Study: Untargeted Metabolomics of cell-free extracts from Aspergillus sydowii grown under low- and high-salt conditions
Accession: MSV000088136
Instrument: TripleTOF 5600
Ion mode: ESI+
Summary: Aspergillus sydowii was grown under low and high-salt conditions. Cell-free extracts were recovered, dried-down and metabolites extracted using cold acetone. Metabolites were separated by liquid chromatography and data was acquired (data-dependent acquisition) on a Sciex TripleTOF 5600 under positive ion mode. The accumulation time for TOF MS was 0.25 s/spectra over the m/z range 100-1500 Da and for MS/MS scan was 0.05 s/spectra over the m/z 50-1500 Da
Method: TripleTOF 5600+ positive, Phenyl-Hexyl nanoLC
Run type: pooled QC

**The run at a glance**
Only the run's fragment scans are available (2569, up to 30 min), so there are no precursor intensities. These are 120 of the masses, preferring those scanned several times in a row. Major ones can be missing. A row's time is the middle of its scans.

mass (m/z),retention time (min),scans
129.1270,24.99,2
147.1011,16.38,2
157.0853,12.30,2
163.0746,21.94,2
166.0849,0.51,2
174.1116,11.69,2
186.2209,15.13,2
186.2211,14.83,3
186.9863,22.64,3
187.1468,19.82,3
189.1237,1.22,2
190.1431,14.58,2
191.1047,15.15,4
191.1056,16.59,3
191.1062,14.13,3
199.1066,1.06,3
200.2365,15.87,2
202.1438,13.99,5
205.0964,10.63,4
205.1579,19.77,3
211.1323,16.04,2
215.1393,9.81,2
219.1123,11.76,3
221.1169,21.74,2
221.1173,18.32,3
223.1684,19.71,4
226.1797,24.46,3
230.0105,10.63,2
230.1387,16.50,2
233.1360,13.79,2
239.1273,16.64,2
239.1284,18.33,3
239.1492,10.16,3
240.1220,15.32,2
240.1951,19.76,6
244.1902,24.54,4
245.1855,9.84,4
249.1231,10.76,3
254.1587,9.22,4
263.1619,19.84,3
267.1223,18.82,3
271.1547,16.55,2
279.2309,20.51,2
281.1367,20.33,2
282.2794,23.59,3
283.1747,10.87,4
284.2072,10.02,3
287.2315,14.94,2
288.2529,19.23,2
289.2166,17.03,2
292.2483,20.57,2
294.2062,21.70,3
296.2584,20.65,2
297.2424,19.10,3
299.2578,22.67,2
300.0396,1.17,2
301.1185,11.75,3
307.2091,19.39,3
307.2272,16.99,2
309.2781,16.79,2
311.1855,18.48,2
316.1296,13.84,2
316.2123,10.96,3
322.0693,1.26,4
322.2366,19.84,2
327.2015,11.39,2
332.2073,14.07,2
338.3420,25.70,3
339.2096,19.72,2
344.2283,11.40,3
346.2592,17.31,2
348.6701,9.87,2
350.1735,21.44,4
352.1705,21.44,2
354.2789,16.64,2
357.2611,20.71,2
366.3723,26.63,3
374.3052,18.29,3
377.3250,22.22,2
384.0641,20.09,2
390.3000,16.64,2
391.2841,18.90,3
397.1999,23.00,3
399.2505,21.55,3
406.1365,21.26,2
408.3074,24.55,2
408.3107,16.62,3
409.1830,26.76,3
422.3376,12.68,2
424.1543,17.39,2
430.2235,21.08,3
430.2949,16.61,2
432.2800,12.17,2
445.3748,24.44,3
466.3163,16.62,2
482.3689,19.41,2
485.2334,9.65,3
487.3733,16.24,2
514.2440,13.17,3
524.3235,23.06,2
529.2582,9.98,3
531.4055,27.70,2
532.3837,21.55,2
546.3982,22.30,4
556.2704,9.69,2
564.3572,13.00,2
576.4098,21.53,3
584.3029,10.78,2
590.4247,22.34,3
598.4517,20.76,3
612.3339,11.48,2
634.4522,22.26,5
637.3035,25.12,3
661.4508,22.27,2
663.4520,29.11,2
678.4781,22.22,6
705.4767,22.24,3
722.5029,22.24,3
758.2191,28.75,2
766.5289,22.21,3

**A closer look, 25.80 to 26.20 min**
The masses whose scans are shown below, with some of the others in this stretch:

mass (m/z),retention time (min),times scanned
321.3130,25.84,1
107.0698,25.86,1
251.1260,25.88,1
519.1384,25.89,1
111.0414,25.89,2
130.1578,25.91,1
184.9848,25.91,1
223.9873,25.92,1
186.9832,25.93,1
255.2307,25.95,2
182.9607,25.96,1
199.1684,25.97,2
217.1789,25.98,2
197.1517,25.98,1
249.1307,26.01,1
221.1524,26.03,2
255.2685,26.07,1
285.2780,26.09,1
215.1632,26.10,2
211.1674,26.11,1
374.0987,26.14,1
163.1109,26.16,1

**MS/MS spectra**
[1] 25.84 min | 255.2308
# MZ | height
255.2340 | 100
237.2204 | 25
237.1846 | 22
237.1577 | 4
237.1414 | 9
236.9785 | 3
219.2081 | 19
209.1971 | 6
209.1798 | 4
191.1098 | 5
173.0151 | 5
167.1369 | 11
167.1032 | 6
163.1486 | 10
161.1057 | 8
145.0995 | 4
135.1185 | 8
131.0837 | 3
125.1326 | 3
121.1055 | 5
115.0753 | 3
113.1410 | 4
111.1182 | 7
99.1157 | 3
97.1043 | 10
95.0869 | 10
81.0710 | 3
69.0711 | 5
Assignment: Tentatively the lipid FA 16:1 (C16H30O2, [M+H]+).

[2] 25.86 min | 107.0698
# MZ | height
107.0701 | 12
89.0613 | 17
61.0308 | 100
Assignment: Ion C4H11O3+, likely [M+H]+ of C4H10O3; structure open. Much of the strong signal is not assigned to this ion.

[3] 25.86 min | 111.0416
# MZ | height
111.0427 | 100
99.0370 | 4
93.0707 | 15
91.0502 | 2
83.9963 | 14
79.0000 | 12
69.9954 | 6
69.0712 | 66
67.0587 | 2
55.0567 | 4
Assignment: Unassigned.

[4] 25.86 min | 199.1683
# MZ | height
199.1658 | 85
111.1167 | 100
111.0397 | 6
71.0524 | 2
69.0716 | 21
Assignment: Tentative formulas, best first: C12H23O2+ 0.60. If C12H23O2+: assigned product ions: 111.1167 C8H15+, 69.0716 C5H9+.

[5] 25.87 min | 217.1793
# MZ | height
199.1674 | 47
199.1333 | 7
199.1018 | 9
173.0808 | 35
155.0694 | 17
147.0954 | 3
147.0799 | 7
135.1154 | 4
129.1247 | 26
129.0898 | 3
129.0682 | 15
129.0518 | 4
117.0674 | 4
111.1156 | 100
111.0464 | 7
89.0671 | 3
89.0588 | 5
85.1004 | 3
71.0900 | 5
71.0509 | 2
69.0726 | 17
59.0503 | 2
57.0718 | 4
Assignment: Best ion formula, uncertain: C12H25O3+. This ion alone may not settle the call.

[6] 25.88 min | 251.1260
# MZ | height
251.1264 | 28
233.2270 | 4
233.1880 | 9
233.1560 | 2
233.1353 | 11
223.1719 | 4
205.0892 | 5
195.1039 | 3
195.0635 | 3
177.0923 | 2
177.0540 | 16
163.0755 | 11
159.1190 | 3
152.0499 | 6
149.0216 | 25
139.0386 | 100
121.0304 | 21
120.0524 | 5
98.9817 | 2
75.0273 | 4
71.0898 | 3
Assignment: Tentative formulas, best first: C14H19O4+ 0.41.

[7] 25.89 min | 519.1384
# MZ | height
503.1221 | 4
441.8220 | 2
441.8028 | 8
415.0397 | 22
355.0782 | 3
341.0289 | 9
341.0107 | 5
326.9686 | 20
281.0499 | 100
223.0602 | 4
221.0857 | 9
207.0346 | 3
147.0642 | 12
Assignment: Likely siloxane background ion. (p = 0.95)

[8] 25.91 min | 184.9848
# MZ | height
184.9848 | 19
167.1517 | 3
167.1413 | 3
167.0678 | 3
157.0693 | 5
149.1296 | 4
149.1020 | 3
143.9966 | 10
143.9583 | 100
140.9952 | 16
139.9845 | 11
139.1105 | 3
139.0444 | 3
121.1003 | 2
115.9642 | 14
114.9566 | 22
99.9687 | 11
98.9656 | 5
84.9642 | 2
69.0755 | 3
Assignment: Likely inorganic or metal-containing ion. (p = 0.80)

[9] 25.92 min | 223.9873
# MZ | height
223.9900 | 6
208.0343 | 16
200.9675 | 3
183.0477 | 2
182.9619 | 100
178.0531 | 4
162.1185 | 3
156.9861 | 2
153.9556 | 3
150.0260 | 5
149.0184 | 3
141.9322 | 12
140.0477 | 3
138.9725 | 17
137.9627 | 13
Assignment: Likely inorganic or metal-containing ion. (p = 0.80)

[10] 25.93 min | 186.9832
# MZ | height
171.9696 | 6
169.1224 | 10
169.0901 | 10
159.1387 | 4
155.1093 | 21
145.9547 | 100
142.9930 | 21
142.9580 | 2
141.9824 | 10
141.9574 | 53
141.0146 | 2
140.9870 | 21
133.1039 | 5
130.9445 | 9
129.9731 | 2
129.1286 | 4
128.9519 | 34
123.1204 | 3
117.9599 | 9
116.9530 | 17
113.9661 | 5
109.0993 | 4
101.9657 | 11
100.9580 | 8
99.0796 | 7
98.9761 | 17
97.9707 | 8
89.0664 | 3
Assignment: Likely inorganic or metal-containing ion. (p = 0.80)

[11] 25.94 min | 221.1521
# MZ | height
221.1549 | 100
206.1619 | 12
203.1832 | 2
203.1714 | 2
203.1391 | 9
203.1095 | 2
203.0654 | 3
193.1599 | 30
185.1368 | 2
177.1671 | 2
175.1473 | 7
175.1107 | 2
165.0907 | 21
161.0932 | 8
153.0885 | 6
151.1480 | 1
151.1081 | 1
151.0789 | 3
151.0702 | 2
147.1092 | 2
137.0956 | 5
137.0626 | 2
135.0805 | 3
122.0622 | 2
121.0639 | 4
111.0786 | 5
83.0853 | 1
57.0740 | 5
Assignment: Best ion formula, uncertain: C14H21O2+. A better scan would help confirm this. (p = 0.80).
Peak assignments:
- 221.1549 = precursor
- 193.1599 = C13H21O+ (CO lost)
- 175.1473 = C13H19+ (CH2O2 lost)
- 175.1107 = C12H15O+ (C2H6O lost)
- 165.0907 = C10H13O2+ (C4H8 lost)
- 151.1480 = C11H19+ (C3H2O2 lost)
- 137.0956 = C9H13O+ (C5H8O lost)
- 135.0805 = C9H11O+ (C5H10O lost)
- 121.0639 = C8H9O+
- 83.0853 = C6H11+

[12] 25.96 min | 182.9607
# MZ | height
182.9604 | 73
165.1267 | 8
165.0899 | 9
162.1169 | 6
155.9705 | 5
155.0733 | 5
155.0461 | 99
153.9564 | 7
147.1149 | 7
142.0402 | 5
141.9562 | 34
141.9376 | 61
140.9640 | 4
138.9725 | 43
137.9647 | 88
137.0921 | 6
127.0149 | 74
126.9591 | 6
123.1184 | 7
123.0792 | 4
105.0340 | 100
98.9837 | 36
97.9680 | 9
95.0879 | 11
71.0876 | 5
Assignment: Losses from the precursor: CO2 to 138.9725.

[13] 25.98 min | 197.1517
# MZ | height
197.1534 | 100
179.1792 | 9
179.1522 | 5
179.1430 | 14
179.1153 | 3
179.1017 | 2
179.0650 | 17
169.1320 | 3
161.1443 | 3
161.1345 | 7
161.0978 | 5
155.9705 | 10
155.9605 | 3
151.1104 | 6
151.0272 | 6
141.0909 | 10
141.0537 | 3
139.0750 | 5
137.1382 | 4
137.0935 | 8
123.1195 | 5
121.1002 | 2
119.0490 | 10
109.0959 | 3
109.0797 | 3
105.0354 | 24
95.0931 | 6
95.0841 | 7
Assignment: Best ion formula, uncertain: C12H21O2+.

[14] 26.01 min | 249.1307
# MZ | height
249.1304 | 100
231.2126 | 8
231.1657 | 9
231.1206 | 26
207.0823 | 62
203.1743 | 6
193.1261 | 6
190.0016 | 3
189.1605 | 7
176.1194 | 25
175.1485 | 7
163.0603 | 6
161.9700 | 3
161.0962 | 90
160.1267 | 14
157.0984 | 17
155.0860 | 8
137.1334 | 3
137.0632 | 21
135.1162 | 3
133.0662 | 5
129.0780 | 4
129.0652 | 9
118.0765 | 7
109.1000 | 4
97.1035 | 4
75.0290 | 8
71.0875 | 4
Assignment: Losses from the precursor: H2O to 231.1206. Tentative formulas, best first: C15H21OS+ 0.80. If C15H21OS+: fragments: 231.1206 C15H19S+, 207.0823 C12H15OS+, 175.1485 C13H19+, 161.0962 C11H13O+, 155.0860 C12H11+, 133.0662 C9H9O+, 109.1000 C8H13+.

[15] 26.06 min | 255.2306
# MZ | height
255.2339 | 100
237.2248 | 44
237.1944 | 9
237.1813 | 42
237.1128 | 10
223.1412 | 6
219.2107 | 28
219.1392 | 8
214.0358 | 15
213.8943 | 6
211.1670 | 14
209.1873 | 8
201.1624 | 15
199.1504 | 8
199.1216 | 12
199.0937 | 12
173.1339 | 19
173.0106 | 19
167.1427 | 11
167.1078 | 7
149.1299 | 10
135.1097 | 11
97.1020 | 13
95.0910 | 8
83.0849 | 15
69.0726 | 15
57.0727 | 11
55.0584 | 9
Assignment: The ion is C16H31O2+.

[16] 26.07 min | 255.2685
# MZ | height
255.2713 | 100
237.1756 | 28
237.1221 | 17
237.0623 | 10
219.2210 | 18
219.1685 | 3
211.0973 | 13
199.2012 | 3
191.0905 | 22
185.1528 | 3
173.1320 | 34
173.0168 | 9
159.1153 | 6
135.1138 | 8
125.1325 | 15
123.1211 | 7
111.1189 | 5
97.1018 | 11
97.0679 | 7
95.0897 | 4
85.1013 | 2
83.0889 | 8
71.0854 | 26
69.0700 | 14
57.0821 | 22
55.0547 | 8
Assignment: By mass alone: 125.1325 C9H17+, 97.1018 C7H13+, 85.1013 C6H13+, 71.0854 C5H11+, 69.0700 C5H9+, 55.0547 C4H7+.

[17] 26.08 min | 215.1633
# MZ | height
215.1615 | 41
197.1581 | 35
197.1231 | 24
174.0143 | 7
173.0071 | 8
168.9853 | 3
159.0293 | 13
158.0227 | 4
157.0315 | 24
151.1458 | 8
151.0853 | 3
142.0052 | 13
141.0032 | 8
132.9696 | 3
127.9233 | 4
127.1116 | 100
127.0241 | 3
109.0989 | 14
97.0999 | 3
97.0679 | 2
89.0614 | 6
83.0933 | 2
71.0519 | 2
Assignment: Best ion formula, uncertain: C12H23O3+.

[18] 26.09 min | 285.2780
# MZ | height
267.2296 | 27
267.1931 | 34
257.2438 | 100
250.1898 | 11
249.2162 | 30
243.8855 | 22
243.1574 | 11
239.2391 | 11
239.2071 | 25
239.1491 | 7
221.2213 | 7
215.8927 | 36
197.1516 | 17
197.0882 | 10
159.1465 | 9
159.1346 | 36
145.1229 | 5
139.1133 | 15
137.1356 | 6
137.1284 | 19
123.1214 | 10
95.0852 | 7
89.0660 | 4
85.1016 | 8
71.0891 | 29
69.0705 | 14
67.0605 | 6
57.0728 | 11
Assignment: Losses from the precursor: C2H6O to 239.2391. By mass alone: 85.1016 C6H13+, 69.0705 C5H9+.

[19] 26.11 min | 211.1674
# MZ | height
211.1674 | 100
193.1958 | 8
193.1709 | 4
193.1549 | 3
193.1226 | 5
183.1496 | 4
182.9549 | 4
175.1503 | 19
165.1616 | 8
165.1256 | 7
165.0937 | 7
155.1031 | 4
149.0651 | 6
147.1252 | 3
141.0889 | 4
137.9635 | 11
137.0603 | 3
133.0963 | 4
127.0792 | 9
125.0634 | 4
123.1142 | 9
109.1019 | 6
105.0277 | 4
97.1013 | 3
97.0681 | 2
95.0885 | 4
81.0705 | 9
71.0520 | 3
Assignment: Losses from the precursor: CH2O2 to 165.1616, C2H6O to 165.1256. By mass alone: 97.1013 C7H13+.

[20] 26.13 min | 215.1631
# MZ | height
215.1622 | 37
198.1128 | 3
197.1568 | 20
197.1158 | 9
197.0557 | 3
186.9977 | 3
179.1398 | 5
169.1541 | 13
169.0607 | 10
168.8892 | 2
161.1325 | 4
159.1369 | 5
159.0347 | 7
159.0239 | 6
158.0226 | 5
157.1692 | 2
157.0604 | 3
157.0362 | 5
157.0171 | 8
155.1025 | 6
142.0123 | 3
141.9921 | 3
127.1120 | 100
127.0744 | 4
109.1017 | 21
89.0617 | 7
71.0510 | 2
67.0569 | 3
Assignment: Best ion formula, uncertain: C12H23O3+. A better scan would help confirm this. (p = 0.74).
Peak assignments:
- 159.1369 = C9H19O2+ (C3H4O lost)
- 127.1120 = C8H15O+ (C4H8O2 lost)
- 127.0744 = C7H11O2+ (C5H12O lost)
- 109.1017 = C8H13+

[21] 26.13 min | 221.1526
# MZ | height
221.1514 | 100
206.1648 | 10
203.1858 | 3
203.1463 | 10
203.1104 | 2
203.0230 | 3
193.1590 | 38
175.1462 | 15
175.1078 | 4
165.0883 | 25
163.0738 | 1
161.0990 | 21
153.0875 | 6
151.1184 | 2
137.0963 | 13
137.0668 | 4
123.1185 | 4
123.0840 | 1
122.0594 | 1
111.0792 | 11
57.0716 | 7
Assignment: Losses from the precursor: CO to 193.1590. By mass alone: 123.1185 C9H15+, 57.0716 C4H9+.

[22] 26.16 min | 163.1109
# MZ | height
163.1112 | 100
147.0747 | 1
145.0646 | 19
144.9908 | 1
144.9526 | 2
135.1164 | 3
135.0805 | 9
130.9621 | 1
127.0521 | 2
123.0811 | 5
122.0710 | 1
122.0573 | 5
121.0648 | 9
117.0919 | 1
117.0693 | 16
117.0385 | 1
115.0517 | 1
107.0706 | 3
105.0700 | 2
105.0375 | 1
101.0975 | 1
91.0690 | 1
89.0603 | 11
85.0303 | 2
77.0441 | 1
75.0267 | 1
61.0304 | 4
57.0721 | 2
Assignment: Losses from the precursor: CO to 135.1164, C2H4 to 135.0805, C3H6 to 121.0648, C2H6O to 117.0693.

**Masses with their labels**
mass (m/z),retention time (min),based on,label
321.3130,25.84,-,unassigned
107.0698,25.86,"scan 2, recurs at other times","probably C4H10O3 [M+H]+ (the spectrum may be mixed) (perhaps background, or a peak's tail)"
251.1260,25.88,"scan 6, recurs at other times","unassigned (perhaps background, or a peak's tail)"
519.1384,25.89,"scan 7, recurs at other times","probably a siloxane background ion (perhaps background, or a peak's tail)"
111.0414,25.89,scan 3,unassigned
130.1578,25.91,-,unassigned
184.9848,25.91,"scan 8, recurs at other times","probably an inorganic or metal-containing ion (perhaps background, or a peak's tail)"
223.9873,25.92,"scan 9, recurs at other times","probably an inorganic or metal-containing ion (perhaps background, or a peak's tail)"
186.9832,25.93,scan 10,probably an inorganic or metal-containing ion
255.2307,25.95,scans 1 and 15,"tentatively FA 16:1, C16H30O2 [M+H]+"
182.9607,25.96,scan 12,unassigned
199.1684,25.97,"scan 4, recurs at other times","unassigned (perhaps background, or a peak's tail)"
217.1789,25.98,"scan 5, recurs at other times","tentatively C12H25O3+ (perhaps background, or a peak's tail)"
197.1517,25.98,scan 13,tentatively C12H21O2+
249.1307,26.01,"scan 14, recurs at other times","unassigned (perhaps background, or a peak's tail)"
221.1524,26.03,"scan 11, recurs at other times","tentatively C14H21O2+ (perhaps background, or a peak's tail)"
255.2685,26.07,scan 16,unassigned
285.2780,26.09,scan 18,unassigned
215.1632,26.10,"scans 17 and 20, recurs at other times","tentatively C12H23O3+ (perhaps background, or a peak's tail)"
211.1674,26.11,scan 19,unassigned
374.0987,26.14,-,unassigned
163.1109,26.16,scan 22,unassigned